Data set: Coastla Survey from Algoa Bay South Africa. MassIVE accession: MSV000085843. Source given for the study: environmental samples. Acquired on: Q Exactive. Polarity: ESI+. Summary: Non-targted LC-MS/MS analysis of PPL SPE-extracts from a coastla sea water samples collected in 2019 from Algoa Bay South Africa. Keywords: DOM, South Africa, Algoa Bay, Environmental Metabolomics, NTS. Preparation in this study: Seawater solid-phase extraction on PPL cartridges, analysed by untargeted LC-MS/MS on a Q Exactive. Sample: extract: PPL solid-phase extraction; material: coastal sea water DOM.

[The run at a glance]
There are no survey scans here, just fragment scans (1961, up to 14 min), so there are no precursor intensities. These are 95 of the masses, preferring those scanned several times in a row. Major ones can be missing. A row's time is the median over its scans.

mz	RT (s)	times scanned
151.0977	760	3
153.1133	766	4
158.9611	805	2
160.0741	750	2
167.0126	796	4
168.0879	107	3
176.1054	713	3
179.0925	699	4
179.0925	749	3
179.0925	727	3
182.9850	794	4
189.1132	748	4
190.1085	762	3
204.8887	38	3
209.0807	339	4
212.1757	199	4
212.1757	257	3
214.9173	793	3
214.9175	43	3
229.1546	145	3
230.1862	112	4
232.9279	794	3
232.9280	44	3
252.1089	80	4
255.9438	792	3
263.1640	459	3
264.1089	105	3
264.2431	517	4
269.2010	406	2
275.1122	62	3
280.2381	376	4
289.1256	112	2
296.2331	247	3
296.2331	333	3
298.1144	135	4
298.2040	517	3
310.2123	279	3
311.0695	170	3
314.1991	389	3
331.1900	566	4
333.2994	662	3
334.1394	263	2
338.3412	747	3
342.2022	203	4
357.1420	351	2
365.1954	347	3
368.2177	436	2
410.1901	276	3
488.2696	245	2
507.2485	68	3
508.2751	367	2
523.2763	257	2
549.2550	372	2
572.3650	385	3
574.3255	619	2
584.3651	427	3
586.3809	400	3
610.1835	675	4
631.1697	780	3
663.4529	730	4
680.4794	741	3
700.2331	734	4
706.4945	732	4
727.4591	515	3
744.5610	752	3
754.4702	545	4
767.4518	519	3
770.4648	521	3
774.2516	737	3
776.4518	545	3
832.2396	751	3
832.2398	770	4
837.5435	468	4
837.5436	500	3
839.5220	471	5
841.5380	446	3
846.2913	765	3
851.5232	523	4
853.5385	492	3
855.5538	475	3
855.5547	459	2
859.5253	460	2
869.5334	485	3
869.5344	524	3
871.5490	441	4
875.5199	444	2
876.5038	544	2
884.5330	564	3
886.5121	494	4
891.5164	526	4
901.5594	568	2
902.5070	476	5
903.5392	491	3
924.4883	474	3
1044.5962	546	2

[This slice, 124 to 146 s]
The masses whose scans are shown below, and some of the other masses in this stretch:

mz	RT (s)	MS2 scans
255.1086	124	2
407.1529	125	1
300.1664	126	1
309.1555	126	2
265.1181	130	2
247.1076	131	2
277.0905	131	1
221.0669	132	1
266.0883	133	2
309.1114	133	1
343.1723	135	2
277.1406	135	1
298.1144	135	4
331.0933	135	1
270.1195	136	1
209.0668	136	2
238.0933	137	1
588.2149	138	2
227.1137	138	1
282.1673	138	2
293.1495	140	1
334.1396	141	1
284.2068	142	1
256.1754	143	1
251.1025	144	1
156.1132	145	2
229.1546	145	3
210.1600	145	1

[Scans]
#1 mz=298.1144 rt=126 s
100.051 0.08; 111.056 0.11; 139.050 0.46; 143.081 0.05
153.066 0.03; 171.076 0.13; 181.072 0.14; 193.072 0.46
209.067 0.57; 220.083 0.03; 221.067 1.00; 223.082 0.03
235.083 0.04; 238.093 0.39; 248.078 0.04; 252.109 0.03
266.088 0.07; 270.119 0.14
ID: The ion is C11H16N5O5+.
Peak assignments:
- 100.051 C3H6N3O+ loss of C8H10N2O4
- 111.056 C5H7N2O+ loss of C6H9N3O4
- 139.050 C6H7N2O2+ loss of C5H9N3O3
- 143.081 C6H11N2O2+ loss of C5H5N3O3
- 171.076 C7H11N2O3+ loss of C4H5N3O2
- 181.072 C7H9N4O2+ loss of C4H7NO3
- 193.072 C8H9N4O2+ loss of C3H7NO3
- 209.067 C8H9N4O3+ loss of C3H7NO2
- 221.067 C9H9N4O3+ loss of C2H7NO2
- 238.093 C9H12N5O3+ loss of C2H4O2
- 266.088 C10H12N5O4+ loss of CH4O
- 270.119 C10H16N5O4+ loss of CO

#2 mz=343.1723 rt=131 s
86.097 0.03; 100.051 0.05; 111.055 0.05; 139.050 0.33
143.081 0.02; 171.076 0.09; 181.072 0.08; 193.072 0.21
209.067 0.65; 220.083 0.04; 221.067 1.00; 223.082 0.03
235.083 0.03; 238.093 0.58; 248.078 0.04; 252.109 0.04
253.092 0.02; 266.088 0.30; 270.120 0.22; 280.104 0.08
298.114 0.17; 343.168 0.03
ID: Neutral losses: C2H7N to 298.114. By mass alone: 171.076 C7H11N2O3+, 139.050 C6H7N2O2+.

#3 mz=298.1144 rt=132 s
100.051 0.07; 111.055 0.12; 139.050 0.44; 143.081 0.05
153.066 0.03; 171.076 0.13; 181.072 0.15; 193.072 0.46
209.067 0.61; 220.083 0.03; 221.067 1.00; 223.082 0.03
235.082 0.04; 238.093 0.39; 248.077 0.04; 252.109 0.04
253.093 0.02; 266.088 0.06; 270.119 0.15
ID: The ion is C11H16N5O5+.
Peak assignments:
- 100.051 C3H6N3O+ loss of C8H10N2O4
- 111.055 C5H7N2O+ loss of C6H9N3O4
- 139.050 C6H7N2O2+ loss of C5H9N3O3
- 143.081 C6H11N2O2+ loss of C5H5N3O3
- 171.076 C7H11N2O3+ loss of C4H5N3O2
- 181.072 C7H9N4O2+ loss of C4H7NO3
- 193.072 C8H9N4O2+ loss of C3H7NO3
- 209.067 C8H9N4O3+ loss of C3H7NO2
- 221.067 C9H9N4O3+ loss of C2H7NO2
- 235.082 C10H11N4O3+ loss of CH5NO2
- 238.093 C9H12N5O3+ loss of C2H4O2
- 266.088 C10H12N5O4+ loss of CH4O
- 270.119 C10H16N5O4+ loss of CO

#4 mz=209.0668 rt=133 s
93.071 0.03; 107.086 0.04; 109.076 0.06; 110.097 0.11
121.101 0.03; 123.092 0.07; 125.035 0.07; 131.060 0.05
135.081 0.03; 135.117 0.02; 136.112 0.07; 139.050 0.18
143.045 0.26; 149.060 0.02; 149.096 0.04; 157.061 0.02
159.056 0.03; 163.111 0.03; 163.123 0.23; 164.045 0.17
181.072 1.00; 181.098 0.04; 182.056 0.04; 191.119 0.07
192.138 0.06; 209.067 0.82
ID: Tentative composition C8H9N4O3+.
Peak assignments:
- 109.076 C6H9N2+ loss of C2N2O3
- 125.035 C5H5N2O2+ loss of C3H4N2O
- 139.050 C6H7N2O2+ loss of C2H2N2O
- 143.045 C5H7N2O3+ loss of C3H2N2
- 164.045 C7H6N3O2+ loss of CH3NO
- 181.072 C7H9N4O2+ loss of CO
- 182.056 C7H8N3O3+ loss of HCN
- 209.067 C8H9N4O3+ (precursor)

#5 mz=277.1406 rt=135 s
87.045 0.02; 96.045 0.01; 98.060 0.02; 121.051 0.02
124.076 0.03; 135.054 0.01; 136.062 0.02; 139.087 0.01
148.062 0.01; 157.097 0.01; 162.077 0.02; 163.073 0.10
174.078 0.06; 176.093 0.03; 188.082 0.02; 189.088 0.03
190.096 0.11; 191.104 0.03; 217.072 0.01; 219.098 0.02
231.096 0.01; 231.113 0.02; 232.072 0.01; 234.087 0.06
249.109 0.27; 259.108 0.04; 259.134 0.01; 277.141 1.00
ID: Tentative formulas, best first: C12H17N6O2+ 0.90. Assuming C12H17N6O2+: assigned ions: 249.109 C10H13N6O2+, 217.072 C10H9N4O2+, 191.104 C8H11N6+, 189.088 C8H9N6+, 188.082 C10H10N3O+, 176.093 C8H10N5+, 174.078 C8H8N5+, 163.073 C6H7N6+, 162.077 C7H8N5+, 148.062 C6H6N5+, 136.062 C5H6N5+, 124.076 C7H10NO+, 121.051 C5H5N4+, 98.060 C5H8NO+, 96.045 C5H6NO+, 87.045 C4H7O2+. Neutral losses: C2H4 to 249.109.

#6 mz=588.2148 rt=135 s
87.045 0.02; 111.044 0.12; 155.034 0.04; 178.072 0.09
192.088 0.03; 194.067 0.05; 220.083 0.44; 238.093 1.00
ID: Tentative composition C23H34N5O13+.
Peak assignments:
- 111.044 C6H7O2+

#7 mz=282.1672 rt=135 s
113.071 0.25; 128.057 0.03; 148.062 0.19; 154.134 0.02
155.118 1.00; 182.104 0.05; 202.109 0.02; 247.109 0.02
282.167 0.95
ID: By mass alone: 148.062 C6H6N5+.

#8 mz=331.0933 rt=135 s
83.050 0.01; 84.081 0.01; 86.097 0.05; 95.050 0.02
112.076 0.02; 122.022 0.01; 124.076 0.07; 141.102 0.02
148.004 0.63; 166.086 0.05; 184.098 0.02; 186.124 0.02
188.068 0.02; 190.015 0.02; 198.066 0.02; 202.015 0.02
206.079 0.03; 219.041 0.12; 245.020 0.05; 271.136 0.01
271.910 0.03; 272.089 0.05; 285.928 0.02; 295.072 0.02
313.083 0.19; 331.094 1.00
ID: Ion C11H20N2NaO6S+, likely [M+Na]+ of C11H20N2O6S; structure open.
Peak assignments:
- 86.097 C5H12N+
- 124.076 C7H10NO+
- 166.086 C9H12NO2+
- 206.079 C9H13NNaO3+ loss of C2H7NO3S
- 219.041 C5H12N2NaO4S+ loss of C6H8O2
- 245.020 C6H10N2NaO5S+ loss of C5H10O
- 313.083 C11H18N2NaO5S+ loss of H2O
- 331.094 C11H20N2NaO6S+ (precursor)

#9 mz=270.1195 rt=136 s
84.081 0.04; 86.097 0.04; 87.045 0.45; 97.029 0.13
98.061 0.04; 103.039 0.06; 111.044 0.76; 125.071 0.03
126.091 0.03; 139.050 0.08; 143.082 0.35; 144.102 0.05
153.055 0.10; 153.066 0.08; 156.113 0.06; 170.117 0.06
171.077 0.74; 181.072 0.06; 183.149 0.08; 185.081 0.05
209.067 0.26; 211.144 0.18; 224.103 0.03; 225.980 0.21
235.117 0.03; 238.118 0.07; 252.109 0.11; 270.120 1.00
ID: Ion C10H16N5O4+, likely [M+H]+ of C10H15N5O4; structure open.
Peak assignments:
- 84.081 C5H10N+ loss of C5H6N4O4
- 86.097 C5H12N+ loss of C5H4N4O4
- 87.045 C4H7O2+ loss of C6H9N5O2
- 97.029 C5H5O2+ loss of C5H11N5O2
- 98.061 C5H8NO+ loss of C5H8N4O3
- 103.039 C4H7O3+ loss of C6H9N5O
- 111.044 C6H7O2+ loss of C4H9N5O2
- 125.071 C6H9N2O+ loss of C4H7N3O3
- 126.091 C7H12NO+ loss of C3H4N4O3
- 139.050 C6H7N2O2+ loss of C4H9N3O2
- 143.082 C6H11N2O2+ loss of C4H5N3O2
- 144.102 C7H14NO2+ loss of C3H2N4O2
- 153.066 C7H9N2O2+ loss of C3H7N3O2
- 156.113 C7H14N3O+ loss of C3H2N2O3
- 171.077 C7H11N2O3+ loss of C3H5N3O
- 181.072 C7H9N4O2+ loss of C3H7NO2
- 209.067 C8H9N4O3+ loss of C2H7NO
- 270.120 C10H16N5O4+ (precursor)

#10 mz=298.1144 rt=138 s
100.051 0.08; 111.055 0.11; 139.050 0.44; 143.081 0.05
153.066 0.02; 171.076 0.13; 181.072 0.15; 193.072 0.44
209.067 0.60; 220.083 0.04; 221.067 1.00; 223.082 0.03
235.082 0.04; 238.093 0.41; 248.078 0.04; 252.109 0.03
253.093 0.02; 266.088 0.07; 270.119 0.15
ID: The ion is C11H16N5O5+.
Peak assignments:
- 100.051 C3H6N3O+ loss of C8H10N2O4
- 111.055 C5H7N2O+ loss of C6H9N3O4
- 139.050 C6H7N2O2+ loss of C5H9N3O3
- 143.081 C6H11N2O2+ loss of C5H5N3O3
- 171.076 C7H11N2O3+ loss of C4H5N3O2
- 181.072 C7H9N4O2+ loss of C4H7NO3
- 193.072 C8H9N4O2+ loss of C3H7NO3
- 209.067 C8H9N4O3+ loss of C3H7NO2
- 221.067 C9H9N4O3+ loss of C2H7NO2
- 238.093 C9H12N5O3+ loss of C2H4O2

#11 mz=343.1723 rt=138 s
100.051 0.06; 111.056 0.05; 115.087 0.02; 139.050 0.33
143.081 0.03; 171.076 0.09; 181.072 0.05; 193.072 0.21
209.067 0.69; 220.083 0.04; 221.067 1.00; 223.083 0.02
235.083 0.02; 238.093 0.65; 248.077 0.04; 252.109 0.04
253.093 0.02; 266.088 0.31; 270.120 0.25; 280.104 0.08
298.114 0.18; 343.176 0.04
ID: Neutral losses: C2H7N to 298.114. By mass alone: 171.076 C7H11N2O3+, 139.050 C6H7N2O2+, 111.056 C5H7N2O+, 100.051 C3H6N3O+.

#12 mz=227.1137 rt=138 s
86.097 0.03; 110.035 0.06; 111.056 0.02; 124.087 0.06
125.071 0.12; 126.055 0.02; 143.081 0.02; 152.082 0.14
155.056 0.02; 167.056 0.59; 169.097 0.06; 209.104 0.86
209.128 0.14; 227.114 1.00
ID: Ion C9H15N4O3+, likely [M+H]+ of C9H14N4O3; structure open.
Peak assignments:
- 110.035 C4H4N3O+ loss of C5H11NO2
- 124.087 C6H10N3+ loss of C3H5NO3
- 125.071 C6H9N2O+ loss of C3H6N2O2
- 152.082 C7H10N3O+ loss of C2H5NO2
- 167.056 C6H7N4O2+ loss of C3H8O
- 169.097 C8H13N2O2+ loss of CH2N2O
- 209.104 C9H13N4O2+ loss of H2O
- 227.114 C9H15N4O3+ (precursor)

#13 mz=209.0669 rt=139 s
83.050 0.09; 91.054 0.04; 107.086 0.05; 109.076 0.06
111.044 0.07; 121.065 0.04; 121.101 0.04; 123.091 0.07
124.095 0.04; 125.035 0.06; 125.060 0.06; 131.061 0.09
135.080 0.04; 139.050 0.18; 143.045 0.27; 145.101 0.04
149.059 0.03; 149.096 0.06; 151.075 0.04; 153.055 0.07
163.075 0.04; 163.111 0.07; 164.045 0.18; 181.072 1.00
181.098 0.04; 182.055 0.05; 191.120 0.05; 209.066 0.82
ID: Tentative composition C8H9N4O3+.
Peak assignments:
- 83.050 C5H7O+ loss of C3H2N4O2
- 109.076 C6H9N2+ loss of C2N2O3
- 111.044 C6H7O2+ loss of C2H2N4O
- 125.035 C5H5N2O2+ loss of C3H4N2O
- 139.050 C6H7N2O2+ loss of C2H2N2O
- 143.045 C5H7N2O3+ loss of C3H2N2
- 164.045 C7H6N3O2+ loss of CH3NO
- 181.072 C7H9N4O2+ loss of CO
- 209.066 C8H9N4O3+ (precursor)

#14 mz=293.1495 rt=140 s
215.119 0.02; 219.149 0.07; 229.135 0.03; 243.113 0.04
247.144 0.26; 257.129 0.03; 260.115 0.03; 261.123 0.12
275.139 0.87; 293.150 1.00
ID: [M+H]+ of C15H20N2O4; best candidate, uncertain: Epiderstatin, CC1CC(C)C(O)=NC1=CC(=O)CC1CC(=O)N=C(O)C1.
Possible structures for C15H20N2O4 [M+H]+ (probability):
- 0.52 Epiderstatin, CC1CC(C)C(O)=NC1=CC(=O)CC1CC(=O)N=C(O)C1
- 0.03 CC1(C)CC(=N)C(=C(O)CC2CC(=O)NC(=O)C2)C(=O)C1
- 0.45 something else
Peak assignments:
- 219.149 C13H19N2O+ loss of C2H2O3
- 243.113 C14H15N2O2+
- 247.144 C14H19N2O2+ loss of CH2O2
- 261.123 C14H17N2O3+ loss of CH4O
- 275.139 C15H19N2O3+ loss of H2O
- 293.150 C15H21N2O4+ (precursor)

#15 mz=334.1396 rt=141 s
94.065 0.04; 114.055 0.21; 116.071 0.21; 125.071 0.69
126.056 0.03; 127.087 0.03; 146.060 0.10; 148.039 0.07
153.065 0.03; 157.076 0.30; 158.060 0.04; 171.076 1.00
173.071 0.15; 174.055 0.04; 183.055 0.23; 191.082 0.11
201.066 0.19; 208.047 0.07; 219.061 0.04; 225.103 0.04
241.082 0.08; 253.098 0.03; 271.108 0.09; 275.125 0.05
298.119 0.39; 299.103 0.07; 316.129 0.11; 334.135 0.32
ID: Ion C16H20N3O5+, likely [M+H]+ of C16H19N3O5; structure open.
Possible structures for C16H19N3O5 [M+H]+ (probability):
- 0.18 NC(CC1(O)C(=O)Nc2ccccc21)C(=O)N1CCCC1C(=O)O (in silico)
- 0.82 something else
Peak assignments:
- 94.065 C6H8N+
- 114.055 C5H8NO2+
- 116.071 C5H10NO2+
- 125.071 C6H9N2O+
- 146.060 C9H8NO+ loss of C7H12N2O4
- 148.039 C8H6NO2+ loss of C8H14N2O3
- 157.076 C10H9N2+ loss of C6H11NO5
- 158.060 C10H8NO+ loss of C6H12N2O4
- 171.076 C7H11N2O3+ loss of C9H9NO2
- 173.071 C10H9N2O+ loss of C6H11NO4
- 174.055 C10H8NO2+ loss of C6H12N2O3
- 183.055 C11H7N2O+ loss of C5H13NO4
- 191.082 C10H11N2O2+ loss of C6H9NO3
- 201.066 C11H9N2O2+ loss of C5H11NO3
- 241.082 C10H13N2O5+ loss of C6H7N
- 271.108 C15H15N2O3+ loss of CH5NO2
- 298.119 C16H16N3O3+ loss of 2 H2O
- 299.103 C16H15N2O4+ loss of H2O + NH3
- 316.129 C16H18N3O4+ loss of H2O

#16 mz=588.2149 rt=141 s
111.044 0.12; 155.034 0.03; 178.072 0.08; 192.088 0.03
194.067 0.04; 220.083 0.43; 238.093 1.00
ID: Tentative composition C23H34N5O13+.
Peak assignments:
- 111.044 C6H7O2+

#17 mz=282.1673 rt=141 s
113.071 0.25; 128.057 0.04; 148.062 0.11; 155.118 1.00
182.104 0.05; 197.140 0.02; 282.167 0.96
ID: By mass alone: 148.062 C6H6N5+.

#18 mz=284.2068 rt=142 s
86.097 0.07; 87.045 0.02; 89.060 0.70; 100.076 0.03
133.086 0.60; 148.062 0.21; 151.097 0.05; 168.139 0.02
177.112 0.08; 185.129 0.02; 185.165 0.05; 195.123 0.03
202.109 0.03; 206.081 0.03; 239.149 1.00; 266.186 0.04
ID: The ion is C12H30NO6+.
Peak assignments:
- 89.060 C4H9O2+
- 133.086 C6H13O3+
- 151.097 C6H15O4+ loss of C6H15NO2
- 239.149 C10H23O6+ loss of C2H7N

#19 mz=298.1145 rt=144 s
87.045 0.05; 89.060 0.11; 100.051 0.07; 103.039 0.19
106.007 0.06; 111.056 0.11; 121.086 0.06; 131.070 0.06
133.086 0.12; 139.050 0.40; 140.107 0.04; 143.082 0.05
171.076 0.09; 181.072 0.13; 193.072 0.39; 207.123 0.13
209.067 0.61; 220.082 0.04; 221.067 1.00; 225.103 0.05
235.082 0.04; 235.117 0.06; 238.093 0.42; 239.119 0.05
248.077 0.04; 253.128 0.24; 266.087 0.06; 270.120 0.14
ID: The ion is C11H16N5O5+.
Peak assignments:
- 87.045 C4H7O2+
- 89.060 C4H9O2+
- 100.051 C3H6N3O+ loss of C8H10N2O4
- 103.039 C4H7O3+ loss of C7H9N5O2
- 111.056 C5H7N2O+ loss of C6H9N3O4
- 121.086 C5H13O3+ loss of C6H3N5O2
- 131.070 C6H11O3+ loss of C5H5N5O2
- 133.086 C6H13O3+ loss of C5H3N5O2
- 139.050 C6H7N2O2+ loss of C5H9N3O3
- 140.107 C8H14NO+ loss of C3H2N4O4
- 143.082 C6H11N2O2+ loss of C5H5N3O3
- 171.076 C7H11N2O3+ loss of C4H5N3O2
- 181.072 C7H9N4O2+ loss of C4H7NO3
- 193.072 C8H9N4O2+ loss of C3H7NO3
- 209.067 C8H9N4O3+ loss of C3H7NO2
- 221.067 C9H9N4O3+ loss of C2H7NO2
- 238.093 C9H12N5O3+ loss of C2H4O2
- 270.120 C10H16N5O4+ loss of CO

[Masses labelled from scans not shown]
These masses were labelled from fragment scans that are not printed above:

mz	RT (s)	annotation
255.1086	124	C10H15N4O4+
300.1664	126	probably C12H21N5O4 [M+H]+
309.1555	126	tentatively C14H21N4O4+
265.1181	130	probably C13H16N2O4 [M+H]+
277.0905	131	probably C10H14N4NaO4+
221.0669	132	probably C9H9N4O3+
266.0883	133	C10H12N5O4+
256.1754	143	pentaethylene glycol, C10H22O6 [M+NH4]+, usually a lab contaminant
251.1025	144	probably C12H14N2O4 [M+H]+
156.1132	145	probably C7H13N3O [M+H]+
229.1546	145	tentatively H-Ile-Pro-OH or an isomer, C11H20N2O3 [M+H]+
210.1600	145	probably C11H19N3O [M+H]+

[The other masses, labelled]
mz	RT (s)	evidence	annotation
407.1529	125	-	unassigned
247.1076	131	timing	probably [M+H-H2O]+ of the molecule that gives 265.1181 (C13H16N2O4)
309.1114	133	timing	probably [M+H]+ of the molecule that gives 331.0933 (C11H20N2O6S)
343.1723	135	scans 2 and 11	unassigned
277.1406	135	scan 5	unassigned
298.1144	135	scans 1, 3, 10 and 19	C11H16N5O5+
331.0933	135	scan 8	probably C11H20N2O6S [M+Na]+
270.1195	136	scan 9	probably C10H15N5O4 [M+H]+
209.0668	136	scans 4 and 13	tentatively C8H9N4O3+
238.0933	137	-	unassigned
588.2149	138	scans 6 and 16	tentatively C23H34N5O13+
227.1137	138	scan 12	probably C9H14N4O3 [M+H]+
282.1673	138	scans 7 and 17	unassigned
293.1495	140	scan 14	tentatively Epiderstatin, C15H20N2O4 [M+H]+
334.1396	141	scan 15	probably C16H19N3O5 [M+H]+
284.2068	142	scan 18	C12H30NO6+

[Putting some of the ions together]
- At 130 s, 2 masses probably come from one molecule, C13H16N2O4: 265.1181 [M+H]+ and 247.1076 [M+H-H2O]+.
- At 135 s, 2 masses probably come from one molecule, C11H20N2O6S: 331.0933 [M+Na]+ and 309.1114 [M+H]+.